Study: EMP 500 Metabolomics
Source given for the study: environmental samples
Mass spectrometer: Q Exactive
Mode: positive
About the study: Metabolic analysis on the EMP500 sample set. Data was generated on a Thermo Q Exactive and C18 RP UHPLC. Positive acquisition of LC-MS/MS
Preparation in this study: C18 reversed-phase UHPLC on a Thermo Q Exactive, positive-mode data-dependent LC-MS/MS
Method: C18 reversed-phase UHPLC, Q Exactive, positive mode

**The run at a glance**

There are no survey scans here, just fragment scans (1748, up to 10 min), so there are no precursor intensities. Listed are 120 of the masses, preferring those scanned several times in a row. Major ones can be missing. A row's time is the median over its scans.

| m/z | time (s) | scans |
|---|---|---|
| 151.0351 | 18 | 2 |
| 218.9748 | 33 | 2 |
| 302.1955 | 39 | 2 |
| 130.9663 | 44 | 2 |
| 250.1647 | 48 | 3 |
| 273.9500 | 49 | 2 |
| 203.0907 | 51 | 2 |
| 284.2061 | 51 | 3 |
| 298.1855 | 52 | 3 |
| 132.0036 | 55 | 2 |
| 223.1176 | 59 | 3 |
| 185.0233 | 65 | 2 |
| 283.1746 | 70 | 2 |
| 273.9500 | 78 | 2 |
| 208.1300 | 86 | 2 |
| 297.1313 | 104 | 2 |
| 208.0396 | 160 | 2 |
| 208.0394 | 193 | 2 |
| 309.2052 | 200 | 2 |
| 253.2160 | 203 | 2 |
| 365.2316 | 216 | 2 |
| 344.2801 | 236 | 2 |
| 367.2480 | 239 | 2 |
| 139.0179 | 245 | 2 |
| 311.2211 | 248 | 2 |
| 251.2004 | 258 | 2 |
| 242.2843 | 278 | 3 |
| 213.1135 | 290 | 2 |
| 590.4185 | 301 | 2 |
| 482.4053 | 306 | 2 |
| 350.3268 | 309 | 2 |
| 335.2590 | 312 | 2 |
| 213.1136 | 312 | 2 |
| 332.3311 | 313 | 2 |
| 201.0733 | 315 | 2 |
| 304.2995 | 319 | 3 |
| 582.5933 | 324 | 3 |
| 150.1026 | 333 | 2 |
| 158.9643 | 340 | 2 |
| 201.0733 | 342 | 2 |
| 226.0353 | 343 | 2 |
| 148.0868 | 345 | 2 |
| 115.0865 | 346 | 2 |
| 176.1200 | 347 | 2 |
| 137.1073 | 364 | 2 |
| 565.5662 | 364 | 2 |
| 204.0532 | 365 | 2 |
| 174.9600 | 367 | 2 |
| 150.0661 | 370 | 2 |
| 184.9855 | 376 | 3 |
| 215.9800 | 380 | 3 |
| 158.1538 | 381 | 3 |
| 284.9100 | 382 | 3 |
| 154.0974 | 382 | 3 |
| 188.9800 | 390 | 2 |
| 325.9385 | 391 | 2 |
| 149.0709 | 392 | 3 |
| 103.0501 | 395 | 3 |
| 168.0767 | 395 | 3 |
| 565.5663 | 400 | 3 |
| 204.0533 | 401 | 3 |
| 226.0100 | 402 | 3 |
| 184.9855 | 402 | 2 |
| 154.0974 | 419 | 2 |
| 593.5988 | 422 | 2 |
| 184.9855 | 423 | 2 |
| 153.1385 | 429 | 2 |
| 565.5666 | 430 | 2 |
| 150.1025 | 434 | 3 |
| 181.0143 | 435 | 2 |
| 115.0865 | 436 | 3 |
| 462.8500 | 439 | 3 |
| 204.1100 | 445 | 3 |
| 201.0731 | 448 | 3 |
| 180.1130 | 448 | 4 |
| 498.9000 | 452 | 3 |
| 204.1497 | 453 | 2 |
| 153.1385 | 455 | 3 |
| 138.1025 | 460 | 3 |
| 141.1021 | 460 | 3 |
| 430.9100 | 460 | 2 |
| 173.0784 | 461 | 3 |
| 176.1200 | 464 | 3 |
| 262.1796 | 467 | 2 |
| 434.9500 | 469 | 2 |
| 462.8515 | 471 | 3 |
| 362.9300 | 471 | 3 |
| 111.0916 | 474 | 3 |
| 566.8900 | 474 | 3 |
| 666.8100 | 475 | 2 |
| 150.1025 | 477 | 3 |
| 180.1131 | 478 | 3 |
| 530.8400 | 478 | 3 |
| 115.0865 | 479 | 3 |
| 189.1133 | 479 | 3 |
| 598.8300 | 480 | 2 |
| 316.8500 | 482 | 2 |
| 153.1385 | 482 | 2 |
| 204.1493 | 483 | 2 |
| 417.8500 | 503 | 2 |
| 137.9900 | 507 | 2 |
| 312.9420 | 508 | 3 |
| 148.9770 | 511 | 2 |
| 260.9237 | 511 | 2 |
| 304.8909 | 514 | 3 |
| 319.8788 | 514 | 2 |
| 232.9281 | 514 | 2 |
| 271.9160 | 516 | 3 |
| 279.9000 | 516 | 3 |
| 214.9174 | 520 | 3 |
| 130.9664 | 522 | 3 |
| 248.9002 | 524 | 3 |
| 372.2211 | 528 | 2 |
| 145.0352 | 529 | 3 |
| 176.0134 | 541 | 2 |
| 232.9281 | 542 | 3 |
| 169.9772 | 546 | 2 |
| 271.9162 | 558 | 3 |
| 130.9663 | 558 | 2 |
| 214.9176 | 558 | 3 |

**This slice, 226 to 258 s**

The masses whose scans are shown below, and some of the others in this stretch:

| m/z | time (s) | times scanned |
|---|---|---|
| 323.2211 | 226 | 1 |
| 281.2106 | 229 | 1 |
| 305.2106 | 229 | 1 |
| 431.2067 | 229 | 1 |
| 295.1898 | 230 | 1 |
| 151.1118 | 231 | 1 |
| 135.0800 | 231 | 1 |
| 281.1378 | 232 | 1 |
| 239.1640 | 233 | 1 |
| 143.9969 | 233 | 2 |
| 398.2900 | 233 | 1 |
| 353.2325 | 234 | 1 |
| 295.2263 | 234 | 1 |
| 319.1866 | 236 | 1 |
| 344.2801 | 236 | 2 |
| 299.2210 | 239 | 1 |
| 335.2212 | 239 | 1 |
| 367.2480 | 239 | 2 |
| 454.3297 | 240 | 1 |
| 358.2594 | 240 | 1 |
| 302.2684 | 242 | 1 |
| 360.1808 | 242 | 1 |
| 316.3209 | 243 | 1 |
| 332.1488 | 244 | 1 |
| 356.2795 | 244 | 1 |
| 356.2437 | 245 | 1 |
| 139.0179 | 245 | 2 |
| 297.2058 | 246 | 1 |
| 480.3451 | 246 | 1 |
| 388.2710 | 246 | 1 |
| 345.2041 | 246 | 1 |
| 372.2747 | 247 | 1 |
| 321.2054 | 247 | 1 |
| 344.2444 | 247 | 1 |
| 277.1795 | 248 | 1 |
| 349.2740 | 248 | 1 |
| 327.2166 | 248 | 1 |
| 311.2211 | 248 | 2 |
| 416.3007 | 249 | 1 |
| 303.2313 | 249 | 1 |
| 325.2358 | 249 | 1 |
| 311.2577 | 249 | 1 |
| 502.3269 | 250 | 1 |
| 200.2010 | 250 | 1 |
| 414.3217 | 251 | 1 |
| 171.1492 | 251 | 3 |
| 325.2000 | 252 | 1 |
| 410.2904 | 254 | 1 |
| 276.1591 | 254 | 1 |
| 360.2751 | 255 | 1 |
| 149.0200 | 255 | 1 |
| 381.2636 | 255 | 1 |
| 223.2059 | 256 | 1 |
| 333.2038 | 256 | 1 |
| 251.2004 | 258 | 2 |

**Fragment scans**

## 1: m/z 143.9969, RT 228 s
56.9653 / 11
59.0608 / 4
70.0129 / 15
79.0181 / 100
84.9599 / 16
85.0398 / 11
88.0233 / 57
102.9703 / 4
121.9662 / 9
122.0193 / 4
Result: By mass alone: 79.0181 C5H3O+.

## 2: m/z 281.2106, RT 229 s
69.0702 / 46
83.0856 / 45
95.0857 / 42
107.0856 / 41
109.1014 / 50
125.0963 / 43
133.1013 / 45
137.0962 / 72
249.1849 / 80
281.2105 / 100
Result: Ion formula C17H29O3+; adduct and structure open. Confidence 1.00.
Annotated peaks: m/z 69.0702 C5H9+; m/z 83.0856 C6H11+; m/z 95.0857 C7H11+; m/z 107.0856 C8H11+; m/z 109.1014 C8H13+; m/z 125.0963 C8H13O+; m/z 133.1013 C10H13+; m/z 137.0962 C9H13O+; m/z 249.1849 C16H25O2+ (loss of CH4O); m/z 281.2105 C17H29O3+ precursor

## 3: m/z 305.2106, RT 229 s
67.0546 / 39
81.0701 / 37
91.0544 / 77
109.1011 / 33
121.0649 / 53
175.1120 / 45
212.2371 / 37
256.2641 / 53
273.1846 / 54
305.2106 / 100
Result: Ion formula C19H29O3+; adduct and structure open. Confidence 0.99.
Annotated peaks: m/z 67.0546 C5H7+; m/z 81.0701 C6H9+; m/z 91.0544 C7H7+; m/z 109.1011 C8H13+; m/z 121.0649 C8H9O+; m/z 175.1120 C12H15O+; m/z 273.1846 C18H25O2+ (loss of CH4O); m/z 305.2106 C19H29O3+ precursor

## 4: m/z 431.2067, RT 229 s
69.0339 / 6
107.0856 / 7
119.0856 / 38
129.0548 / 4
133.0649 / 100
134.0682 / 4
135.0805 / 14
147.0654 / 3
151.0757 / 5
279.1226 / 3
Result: Best ion formula, uncertain: C24H31O7+. Confidence 0.58.
Annotated peaks: m/z 69.0339 C4H5O+; m/z 107.0856 C8H11+; m/z 119.0856 C9H11+; m/z 129.0548 C6H9O3+; m/z 133.0649 C9H9O+; m/z 135.0805 C9H11O+; m/z 151.0757 C9H11O2+

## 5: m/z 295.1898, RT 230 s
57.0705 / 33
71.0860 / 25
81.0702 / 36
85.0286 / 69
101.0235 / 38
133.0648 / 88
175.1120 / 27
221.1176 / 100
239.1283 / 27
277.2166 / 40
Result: Ion formula C17H27O4+; adduct and structure open. Confidence 0.99.
Annotated peaks: m/z 57.0705 C4H9+; m/z 71.0860 C5H11+; m/z 81.0702 C6H9+; m/z 85.0286 C4H5O2+; m/z 101.0235 C4H5O3+; m/z 133.0648 C9H9O+; m/z 175.1120 C12H15O+; m/z 221.1176 C13H17O3+ (loss of C4H10O); m/z 239.1283 C13H19O4+ (loss of C4H8)

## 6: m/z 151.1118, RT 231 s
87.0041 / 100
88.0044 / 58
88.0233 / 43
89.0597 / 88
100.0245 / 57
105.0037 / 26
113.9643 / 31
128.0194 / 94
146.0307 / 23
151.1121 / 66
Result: Best ion formula, uncertain: C10H15O+. Some main peaks are unassigned, so the spectrum may be mixed.

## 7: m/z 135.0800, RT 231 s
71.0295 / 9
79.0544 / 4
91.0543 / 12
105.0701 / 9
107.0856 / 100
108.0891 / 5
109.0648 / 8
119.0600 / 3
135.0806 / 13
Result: Ion formula C9H11O+; adduct and structure open. Confidence 1.00. Class: Benzene and substituted derivatives.
Annotated peaks: m/z 79.0544 C6H7+ (loss of C3H4O); m/z 91.0543 C7H7+ (loss of C2H4O); m/z 105.0701 C8H9+ (loss of CH2O); m/z 107.0856 C8H11+ (loss of CO); m/z 109.0648 C7H9O+ (loss of C2H2); m/z 135.0806 C9H11O+ precursor

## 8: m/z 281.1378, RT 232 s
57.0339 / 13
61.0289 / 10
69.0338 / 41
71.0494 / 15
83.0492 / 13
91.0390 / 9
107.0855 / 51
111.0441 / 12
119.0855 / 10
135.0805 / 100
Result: Ion formula C15H21O5+; adduct and structure open. Confidence 1.00.
Candidates for C15H22O6 [M+H-H2O]+, with the chance of each: 0.27 Cc1ccc(C2OC(CO)C(O)C(C(O)CO)O2)cc1C; 0.09 Cc1ccc(C2OCC(O)C(C(O)C(O)CO)O2)cc1C; 0.07 Cc1ccc(C2OCC(O)C(C(O)C(O)CO)O2)c(C)c1; 0.57 none of these
Annotated peaks: m/z 57.0339 C3H5O+; m/z 61.0289 C2H5O2+; m/z 69.0338 C4H5O+; m/z 71.0494 C4H7O+; m/z 83.0492 C5H7O+; m/z 91.0390 C3H7O3+; m/z 107.0855 C8H11+; m/z 111.0441 C6H7O2+; m/z 119.0855 C9H11+; m/z 135.0805 C9H11O+

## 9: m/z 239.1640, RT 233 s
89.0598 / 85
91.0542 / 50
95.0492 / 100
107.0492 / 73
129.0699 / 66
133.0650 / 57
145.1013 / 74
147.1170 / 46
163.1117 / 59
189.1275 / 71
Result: C14H23O3+; most likely C14H22O3 as [M+H]+. No structure assigned. Confidence 0.92.
Annotated peaks: m/z 91.0542 C7H7+; m/z 95.0492 C6H7O+; m/z 107.0492 C7H7O+; m/z 129.0699 C10H9+; m/z 145.1013 C11H13+; m/z 147.1170 C11H15+ (loss of C3H8O3); m/z 163.1117 C11H15O+ (loss of C3H8O2); m/z 189.1275 C13H17O+

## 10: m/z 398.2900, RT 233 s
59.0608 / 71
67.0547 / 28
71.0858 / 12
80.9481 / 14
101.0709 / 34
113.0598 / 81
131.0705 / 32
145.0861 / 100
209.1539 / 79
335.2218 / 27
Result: C22H40NO5+; most likely C22H36O5 as [M+NH4]+. No structure assigned. This scan alone may not settle the call. Confidence 0.73.
Annotated peaks: m/z 67.0547 C5H7+; m/z 71.0858 C5H11+; m/z 113.0598 C6H9O2+; m/z 131.0705 C6H11O3+; m/z 145.0861 C7H13O3+; m/z 209.1539 C13H21O2+; m/z 335.2218 C20H31O4+

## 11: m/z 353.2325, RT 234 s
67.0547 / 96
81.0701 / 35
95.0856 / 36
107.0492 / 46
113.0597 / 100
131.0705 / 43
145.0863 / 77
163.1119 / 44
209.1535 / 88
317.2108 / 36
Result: Ion formula C20H33O5+; adduct and structure open. Confidence 1.00.
Annotated peaks: m/z 67.0547 C5H7+; m/z 81.0701 C6H9+; m/z 95.0856 C7H11+; m/z 107.0492 C7H7O+; m/z 113.0597 C6H9O2+; m/z 131.0705 C6H11O3+; m/z 145.0863 C7H13O3+; m/z 163.1119 C11H15O+; m/z 209.1535 C13H21O2+; m/z 317.2108 C20H29O3+ (loss of 2 H2O)

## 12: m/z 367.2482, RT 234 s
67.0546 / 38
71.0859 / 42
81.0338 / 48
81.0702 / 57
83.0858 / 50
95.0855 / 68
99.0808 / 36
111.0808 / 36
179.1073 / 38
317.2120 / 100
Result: Ion formula C21H35O5+; adduct and structure open. Confidence 0.99.
Annotated peaks: m/z 67.0546 C5H7+; m/z 71.0859 C5H11+; m/z 81.0338 C5H5O+; m/z 81.0702 C6H9+; m/z 83.0858 C6H11+; m/z 95.0855 C7H11+; m/z 99.0808 C6H11O+; m/z 111.0808 C7H11O+; m/z 179.1073 C11H15O2+; m/z 317.2120 C20H29O3+

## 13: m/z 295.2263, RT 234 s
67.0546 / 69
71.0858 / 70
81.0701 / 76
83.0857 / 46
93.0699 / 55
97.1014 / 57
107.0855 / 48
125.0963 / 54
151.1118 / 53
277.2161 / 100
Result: Ion formula C18H31O3+; adduct and structure open. Confidence 1.00.
Annotated peaks: m/z 67.0546 C5H7+; m/z 71.0858 C5H11+; m/z 81.0701 C6H9+; m/z 83.0857 C6H11+; m/z 93.0699 C7H9+; m/z 97.1014 C7H13+; m/z 107.0855 C8H11+; m/z 125.0963 C8H13O+; m/z 151.1118 C10H15O+; m/z 277.2161 C18H29O2+ (loss of H2O)

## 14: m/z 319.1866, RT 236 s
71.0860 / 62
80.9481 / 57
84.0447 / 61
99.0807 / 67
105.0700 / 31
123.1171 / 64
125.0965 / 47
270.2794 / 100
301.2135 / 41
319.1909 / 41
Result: By mass alone: 125.0965 C8H13O+, 123.1171 C9H15+, 105.0700 C8H9+, 84.0447 C4H6NO+, 71.0860 C5H11+.

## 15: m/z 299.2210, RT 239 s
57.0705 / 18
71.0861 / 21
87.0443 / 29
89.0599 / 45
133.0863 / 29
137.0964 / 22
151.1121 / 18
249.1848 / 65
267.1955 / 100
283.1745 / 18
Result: C17H31O4+; most likely C17H30O4 as [M+H]+. No structure assigned. Confidence 0.82.
Annotated peaks: m/z 57.0705 C4H9+; m/z 71.0861 C5H11+; m/z 87.0443 C4H7O2+; m/z 137.0964 C9H13O+; m/z 151.1121 C10H15O+; m/z 249.1848 C16H25O2+; m/z 267.1955 C16H27O3+ (loss of CH4O)

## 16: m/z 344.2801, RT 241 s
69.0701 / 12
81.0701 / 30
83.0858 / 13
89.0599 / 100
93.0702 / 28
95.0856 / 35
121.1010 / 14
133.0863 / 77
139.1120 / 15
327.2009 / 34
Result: C19H38NO4+; most likely C19H34O4 as [M+NH4]+. No structure assigned. Confidence 0.94. Class: Fatty Acyls.
Annotated peaks: m/z 69.0701 C5H9+; m/z 81.0701 C6H9+; m/z 83.0858 C6H11+; m/z 93.0702 C7H9+; m/z 95.0856 C7H11+; m/z 121.1010 C9H13+; m/z 139.1120 C9H15O+

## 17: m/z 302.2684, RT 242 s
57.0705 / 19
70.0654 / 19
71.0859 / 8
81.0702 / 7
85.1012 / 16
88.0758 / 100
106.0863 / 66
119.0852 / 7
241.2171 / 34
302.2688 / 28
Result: Level 3: related to the [M+H]+ ion of Lauryl diethanolamide, CCCCCCCCCCCC(=O)N(CCO)CCO, with +CH2 (+14.0157 Da). Ion C17H36NO3+, neutral C17H35NO3. The scaffold is a hypothesis.
Annotated peaks: m/z 57.0705 C4H9+; m/z 70.0654 C4H8N+; m/z 71.0859 C5H11+; m/z 81.0702 C6H9+; m/z 85.1012 C6H13+; m/z 88.0758 C4H10NO+; m/z 106.0863 C4H12NO2+; m/z 241.2171 C15H29O2+ (loss of C2H7NO); m/z 302.2688 C17H36NO3+ precursor

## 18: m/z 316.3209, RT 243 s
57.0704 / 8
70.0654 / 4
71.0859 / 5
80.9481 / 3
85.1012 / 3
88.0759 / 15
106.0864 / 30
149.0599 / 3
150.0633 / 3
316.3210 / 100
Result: Ion formula C19H42NO2+; adduct and structure open. Confidence 1.00. Class: Fatty Acyls.
Annotated peaks: m/z 57.0704 C4H9+; m/z 71.0859 C5H11+; m/z 85.1012 C6H13+; m/z 316.3210 C19H42NO2+ precursor

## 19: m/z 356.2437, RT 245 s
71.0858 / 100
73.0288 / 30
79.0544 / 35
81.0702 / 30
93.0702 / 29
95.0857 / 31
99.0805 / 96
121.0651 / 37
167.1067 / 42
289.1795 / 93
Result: Best ion formula, uncertain: C19H34NO5+. Confidence 0.82.
Annotated peaks: m/z 71.0858 C5H11+; m/z 73.0288 C3H5O2+; m/z 79.0544 C6H7+; m/z 81.0702 C6H9+; m/z 93.0702 C7H9+; m/z 95.0857 C7H11+; m/z 99.0805 C6H11O+; m/z 121.0651 C8H9O+; m/z 167.1067 C10H15O2+; m/z 289.1795 C18H25O3+

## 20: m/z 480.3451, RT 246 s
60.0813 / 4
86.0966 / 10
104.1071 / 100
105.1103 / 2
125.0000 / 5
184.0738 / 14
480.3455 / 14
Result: Ion formula C24H51NO6P+; adduct and structure open. Confidence 1.00. Class: Glycerophospholipids.
Annotated peaks: m/z 60.0813 C3H10N+; m/z 86.0966 C5H12N+; m/z 104.1071 C5H14NO+; m/z 125.0000 C2H6O4P+; m/z 184.0738 C5H15NO4P+; m/z 480.3455 C24H51NO6P+ precursor

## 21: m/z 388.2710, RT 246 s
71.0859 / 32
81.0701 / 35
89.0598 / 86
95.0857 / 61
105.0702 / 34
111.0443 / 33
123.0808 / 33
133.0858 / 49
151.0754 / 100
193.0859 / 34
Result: C20H38NO6+; most likely C20H34O6 as [M+NH4]+. No structure assigned. This scan alone may not settle the call. Confidence 0.77.
Annotated peaks: m/z 71.0859 C5H11+; m/z 81.0701 C6H9+; m/z 89.0598 C4H9O2+; m/z 95.0857 C7H11+; m/z 105.0702 C8H9+; m/z 111.0443 C6H7O2+; m/z 123.0808 C8H11O+; m/z 133.0858 C6H13O3+; m/z 151.0754 C9H11O2+; m/z 193.0859 C11H13O3+

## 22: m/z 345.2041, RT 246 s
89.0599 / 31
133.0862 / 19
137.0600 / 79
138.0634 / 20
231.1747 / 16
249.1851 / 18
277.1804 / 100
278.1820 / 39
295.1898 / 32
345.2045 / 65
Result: C19H30NaO4+; most likely C19H30O4 as [M+Na]+. No structure assigned. Confidence 0.75.
Annotated peaks: m/z 137.0600 C8H9O2+; m/z 231.1747 C16H23O+; m/z 249.1851 C16H25O2+ (loss of C3H5NaO2); m/z 277.1804 C17H25O3+ (loss of C2H5NaO); m/z 345.2045 C19H30NaO4+ precursor

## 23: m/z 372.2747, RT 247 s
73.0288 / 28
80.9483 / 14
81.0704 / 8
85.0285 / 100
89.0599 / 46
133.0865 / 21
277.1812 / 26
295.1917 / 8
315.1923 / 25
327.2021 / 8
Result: Level 3: CAR 13:1;O | C20H37NO5 | [M+H]+.
Annotated peaks: m/z 73.0288 C3H5O2+; m/z 81.0704 C6H9+; m/z 85.0285 C4H5O2+; m/z 277.1812 C17H25O3+; m/z 295.1917 C17H27O4+

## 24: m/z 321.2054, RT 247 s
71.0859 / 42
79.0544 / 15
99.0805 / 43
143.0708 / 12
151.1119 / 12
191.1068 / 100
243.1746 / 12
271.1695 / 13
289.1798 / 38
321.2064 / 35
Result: C19H29O4+; most likely C19H28O4 as [M+H]+. No structure assigned. Confidence 0.72.
Annotated peaks: m/z 71.0859 C5H11+; m/z 79.0544 C6H7+; m/z 99.0805 C6H11O+; m/z 143.0708 C7H11O3+; m/z 151.1119 C10H15O+; m/z 191.1068 C12H15O2+; m/z 243.1746 C17H23O+ (loss of C2H6O3); m/z 271.1695 C18H23O2+; m/z 289.1798 C18H25O3+ (loss of CH4O); m/z 321.2064 C19H29O4+ precursor

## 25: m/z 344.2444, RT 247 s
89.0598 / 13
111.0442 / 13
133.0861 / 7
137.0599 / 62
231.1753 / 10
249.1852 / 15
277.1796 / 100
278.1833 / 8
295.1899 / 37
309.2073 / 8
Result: C18H34NO5+; most likely C18H30O5 as [M+NH4]+. No structure assigned. Confidence 0.97.
Candidates for C18H30O5 [M+NH4]+, with the chance of each: 0.21 11-(2-methoxy-3,4-dimethyl-5-oxofuran-2-yl)undecanoic acid, COC1(CCCCCCCCCCC(=O)O)OC(=O)C(C)=C1C; 0.05 COC(=O)CCCCCCCCCCC1(O)OC(=O)C(C)=C1C; 0.04 methyl 13-oxo-13-(2-oxooxolan-3-yl)tridecanoate, COC(=O)CCCCCCCCCCCC(=O)C1CCOC1=O; 0.70 none of these
Annotated peaks: m/z 111.0442 C6H7O2+; m/z 137.0599 C8H9O2+; m/z 231.1753 C16H23O+; m/z 249.1852 C16H25O2+; m/z 277.1796 C17H25O3+; m/z 295.1899 C17H27O4+; m/z 309.2073 C18H29O4+ (loss of H2O + NH3)

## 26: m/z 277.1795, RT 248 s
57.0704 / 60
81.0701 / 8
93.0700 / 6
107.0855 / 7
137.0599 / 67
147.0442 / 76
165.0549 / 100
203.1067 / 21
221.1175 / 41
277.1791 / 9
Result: Ion formula C17H25O3+; adduct and structure open. Confidence 1.00.
Annotated peaks: m/z 57.0704 C4H9+; m/z 81.0701 C6H9+; m/z 93.0700 C7H9+; m/z 107.0855 C8H11+; m/z 137.0599 C8H9O2+; m/z 147.0442 C9H7O2+; m/z 165.0549 C9H9O3+; m/z 203.1067 C13H15O2+ (loss of C4H10O); m/z 221.1175 C13H17O3+ (loss of C4H8); m/z 277.1791 C17H25O3+ precursor

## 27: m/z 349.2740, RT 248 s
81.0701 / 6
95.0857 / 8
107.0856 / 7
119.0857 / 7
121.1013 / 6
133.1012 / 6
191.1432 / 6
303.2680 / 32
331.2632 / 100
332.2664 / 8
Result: Ion formula C22H37O3+; adduct and structure open. Confidence 1.00.
Candidates for C22H36O3 [M+H]+, with the chance of each: 0.16 12,15-Epoxy-13,14-dimethyleicosa-10,12,14-trienoic acid, CCCCCc1oc(C=CCCCCCCCCC(=O)O)c(C)c1C; 0.05 10-(4-octylfuran-3-yl)dec-8-enoic acid, CCCCCCCCc1cocc1CC=CCCCCCCC(=O)O; 0.05 CC=CCCCC=CC1CCC(=O)C1CCCCCC(C)(C)C(=O)O; 0.04 20-(oxiren-2-yl)icosa-17,19-dienoic acid, O=C(O)CCCCCCCCCCCCCCCC=CC=CC1=CO1; 0.04 CCCCCC=CCC=CC=C(O)C1CC1CCCCCCC(=O)O; 0.66 none of these
Annotated peaks: m/z 81.0701 C6H9+; m/z 95.0857 C7H11+; m/z 107.0856 C8H11+; m/z 119.0857 C9H11+; m/z 121.1013 C9H13+; m/z 133.1012 C10H13+; m/z 191.1432 C13H19O+; m/z 303.2680 C21H35O+ (loss of CH2O2); m/z 331.2632 C22H35O2+ (loss of H2O)

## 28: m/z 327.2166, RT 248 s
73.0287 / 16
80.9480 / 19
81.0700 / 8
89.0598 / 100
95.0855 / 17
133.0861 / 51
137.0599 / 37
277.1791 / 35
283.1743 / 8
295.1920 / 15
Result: Elutes with scan 25, and the two masses fit one molecule, C18H30O5, as [M+NH4]+ there and [M+H]+ here. The ion is then C18H31O5+.
Candidates for C18H30O5 [M+H]+, with the chance of each: 0.08 11-(2-methoxy-3,4-dimethyl-5-oxofuran-2-yl)undecanoic acid, COC1(CCCCCCCCCCC(=O)O)OC(=O)C(C)=C1C; 0.03 COC(=O)CCCCCCCCCCC1(O)OC(=O)C(C)=C1C; 0.89 none of these
Annotated peaks: m/z 73.0287 C3H5O2+; m/z 81.0700 C6H9+; m/z 95.0855 C7H11+; m/z 137.0599 C8H9O2+; m/z 277.1791 C17H25O3+; m/z 295.1920 C17H27O4+ (loss of CH4O)

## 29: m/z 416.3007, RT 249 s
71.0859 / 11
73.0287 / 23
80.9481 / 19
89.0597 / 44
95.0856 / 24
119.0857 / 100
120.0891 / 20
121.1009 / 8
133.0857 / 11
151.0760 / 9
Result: Best ion formula, uncertain: C22H42NO6+. Confidence 0.62.
Annotated peaks: m/z 71.0859 C5H11+; m/z 73.0287 C3H5O2+; m/z 95.0856 C7H11+; m/z 119.0857 C9H11+; m/z 121.1009 C9H13+; m/z 151.0760 C9H11O2+

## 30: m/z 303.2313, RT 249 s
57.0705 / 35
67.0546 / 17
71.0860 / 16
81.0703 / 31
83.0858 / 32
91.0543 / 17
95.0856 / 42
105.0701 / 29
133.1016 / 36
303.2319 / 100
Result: Ion formula C20H31O2+; adduct and structure open. Confidence 1.00.
Annotated peaks: m/z 57.0705 C4H9+; m/z 67.0546 C5H7+; m/z 71.0860 C5H11+; m/z 81.0703 C6H9+; m/z 83.0858 C6H11+; m/z 91.0543 C7H7+; m/z 95.0856 C7H11+; m/z 105.0701 C8H9+; m/z 133.1016 C10H13+; m/z 303.2319 C20H31O2+ precursor

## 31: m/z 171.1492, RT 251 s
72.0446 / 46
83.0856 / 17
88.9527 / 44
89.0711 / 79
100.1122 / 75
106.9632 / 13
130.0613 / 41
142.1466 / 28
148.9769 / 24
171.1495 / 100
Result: C9H19N2O+; most likely C9H18N2O as [M+H]+. No structure assigned. Confidence 0.90.
Candidates for C9H18N2O [M+H]+, with the chance of each: 0.33 3-Cyclohexyl-1,1-dimethylurea, CN(C)C(=O)NC1CCCCC1; 0.04 1-Cyclohexyl-3-ethylurea, CCNC(=O)NC1CCCCC1; 0.63 none of these
Annotated peaks: m/z 72.0446 C3H6NO+ (loss of C6H13N); m/z 83.0856 C6H11+ (loss of C3H8N2O); m/z 89.0711 C3H9N2O+ (loss of C6H10); m/z 100.1122 C6H14N+ (loss of C3H5NO); m/z 171.1495 C9H19N2O+ precursor

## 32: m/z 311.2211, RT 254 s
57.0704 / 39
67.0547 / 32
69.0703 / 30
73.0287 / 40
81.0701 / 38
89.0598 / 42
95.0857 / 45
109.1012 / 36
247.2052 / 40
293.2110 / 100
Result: Ion formula C18H31O4+; adduct and structure open. Confidence 0.99.
Annotated peaks: m/z 57.0704 C4H9+; m/z 67.0547 C5H7+; m/z 69.0703 C5H9+; m/z 73.0287 C3H5O2+; m/z 81.0701 C6H9+; m/z 95.0857 C7H11+; m/z 109.1012 C8H13+; m/z 247.2052 C17H27O+ (loss of CH2O2 + H2O); m/z 293.2110 C18H29O3+ (loss of H2O)

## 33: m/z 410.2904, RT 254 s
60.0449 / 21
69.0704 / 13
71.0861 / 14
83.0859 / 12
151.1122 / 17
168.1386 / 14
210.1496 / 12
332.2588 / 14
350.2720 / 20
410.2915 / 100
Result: Ion formula C23H40NO5+; adduct and structure open. Confidence 0.95.
Annotated peaks: m/z 60.0449 C2H6NO+; m/z 69.0704 C5H9+; m/z 71.0861 C5H11+; m/z 83.0859 C6H11+; m/z 151.1122 C10H15O+; m/z 168.1386 C10H18NO+; m/z 210.1496 C12H20NO2+; m/z 332.2588 C21H34NO2+ (loss of C2H6O3); m/z 410.2915 C23H40NO5+ precursor

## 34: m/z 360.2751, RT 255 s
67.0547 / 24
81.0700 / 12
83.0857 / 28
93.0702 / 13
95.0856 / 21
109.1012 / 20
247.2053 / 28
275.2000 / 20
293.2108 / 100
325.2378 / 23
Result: C19H38NO5+; most likely C19H34O5 as [M+NH4]+. No structure assigned. Confidence 0.93.
Annotated peaks: m/z 67.0547 C5H7+; m/z 81.0700 C6H9+; m/z 83.0857 C6H11+; m/z 93.0702 C7H9+; m/z 95.0856 C7H11+; m/z 109.1012 C8H13+; m/z 247.2053 C17H27O+; m/z 275.2000 C18H27O2+; m/z 293.2108 C18H29O3+; m/z 325.2378 C19H33O4+ (loss of H2O + NH3)

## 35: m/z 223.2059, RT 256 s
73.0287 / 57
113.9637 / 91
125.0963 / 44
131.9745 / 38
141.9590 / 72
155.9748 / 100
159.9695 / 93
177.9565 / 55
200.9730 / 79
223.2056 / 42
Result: C15H27O+; most likely C15H26O as [M+H]+. No structure assigned. Some main peaks are unassigned, so the spectrum may be mixed.

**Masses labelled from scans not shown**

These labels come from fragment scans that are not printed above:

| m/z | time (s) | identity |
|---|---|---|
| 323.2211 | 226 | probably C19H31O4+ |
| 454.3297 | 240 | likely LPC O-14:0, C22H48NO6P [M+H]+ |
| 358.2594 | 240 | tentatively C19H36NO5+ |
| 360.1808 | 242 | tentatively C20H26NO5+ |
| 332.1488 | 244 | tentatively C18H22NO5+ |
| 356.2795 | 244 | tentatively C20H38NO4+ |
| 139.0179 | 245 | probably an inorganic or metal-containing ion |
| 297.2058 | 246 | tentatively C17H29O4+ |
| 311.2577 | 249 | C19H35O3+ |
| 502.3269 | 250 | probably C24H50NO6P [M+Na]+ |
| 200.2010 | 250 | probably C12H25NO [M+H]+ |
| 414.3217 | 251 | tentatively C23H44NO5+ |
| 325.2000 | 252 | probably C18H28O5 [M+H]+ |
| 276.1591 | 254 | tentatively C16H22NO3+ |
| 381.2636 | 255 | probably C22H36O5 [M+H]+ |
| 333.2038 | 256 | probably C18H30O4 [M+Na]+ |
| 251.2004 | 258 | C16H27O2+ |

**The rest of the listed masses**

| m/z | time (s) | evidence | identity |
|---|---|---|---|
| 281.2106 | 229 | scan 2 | C17H29O3+ |
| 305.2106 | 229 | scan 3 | C19H29O3+ |
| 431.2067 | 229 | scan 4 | tentatively C24H31O7+ |
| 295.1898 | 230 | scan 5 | C17H27O4+ |
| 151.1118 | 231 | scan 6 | tentatively C10H15O+ (the spectrum may be mixed) |
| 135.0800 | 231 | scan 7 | C9H11O+ |
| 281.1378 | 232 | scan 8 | C15H21O5+ |
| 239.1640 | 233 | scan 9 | probably C14H22O3 [M+H]+ |
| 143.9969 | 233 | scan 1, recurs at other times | unlabelled (perhaps background, or a peak's tail) |
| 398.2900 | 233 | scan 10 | probably C22H36O5 [M+NH4]+ |
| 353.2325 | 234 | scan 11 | C20H33O5+ |
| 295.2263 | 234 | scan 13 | C18H31O3+ |
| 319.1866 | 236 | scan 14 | unlabelled |
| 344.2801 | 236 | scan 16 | probably C19H34O4 [M+NH4]+ |
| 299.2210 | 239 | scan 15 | probably C17H30O4 [M+H]+ |
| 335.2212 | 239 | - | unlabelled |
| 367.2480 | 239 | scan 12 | C21H35O5+ |
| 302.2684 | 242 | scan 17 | probably C17H35NO3 [M+H]+ |
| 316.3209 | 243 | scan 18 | C19H42NO2+ |
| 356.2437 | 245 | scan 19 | tentatively C19H34NO5+ |
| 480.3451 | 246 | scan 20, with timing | probably [M+H]+ of the molecule that gives 502.3269 (C24H50NO6P) |
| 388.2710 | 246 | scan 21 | probably C20H34O6 [M+NH4]+ |
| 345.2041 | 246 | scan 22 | probably C19H30O4 [M+Na]+ |
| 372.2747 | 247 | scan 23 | CAR 13:1;O, C20H37NO5 [M+H]+ |
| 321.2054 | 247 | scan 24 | probably C19H28O4 [M+H]+ |
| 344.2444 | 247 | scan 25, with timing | probably [M+NH4]+ of the molecule that gives 327.2166 (C18H30O5) |
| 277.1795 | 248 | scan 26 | C17H25O3+ |
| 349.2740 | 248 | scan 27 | C22H37O3+ |
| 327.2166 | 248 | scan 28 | probably C18H30O5 [M+H]+ |
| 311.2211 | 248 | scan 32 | C18H31O4+ |
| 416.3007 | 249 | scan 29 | tentatively C22H42NO6+ |
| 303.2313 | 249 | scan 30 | C20H31O2+ |
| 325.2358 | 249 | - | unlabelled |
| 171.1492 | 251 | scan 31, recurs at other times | probably C9H18N2O [M+H]+ (perhaps background, or a peak's tail) |
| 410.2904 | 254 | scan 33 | C23H40NO5+ |
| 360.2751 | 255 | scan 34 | probably C19H34O5 [M+NH4]+ |
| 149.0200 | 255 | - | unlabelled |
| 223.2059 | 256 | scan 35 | probably C15H26O [M+H]+ (the spectrum may be mixed) |

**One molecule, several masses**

- At 248 s, 2 masses probably come from one molecule, C18H30O5: 327.2166 [M+H]+ and 344.2444 [M+NH4]+.
- At 250 s, 2 masses probably come from one molecule, C24H50NO6P: 502.3269 [M+Na]+ and 480.3451 [M+H]+.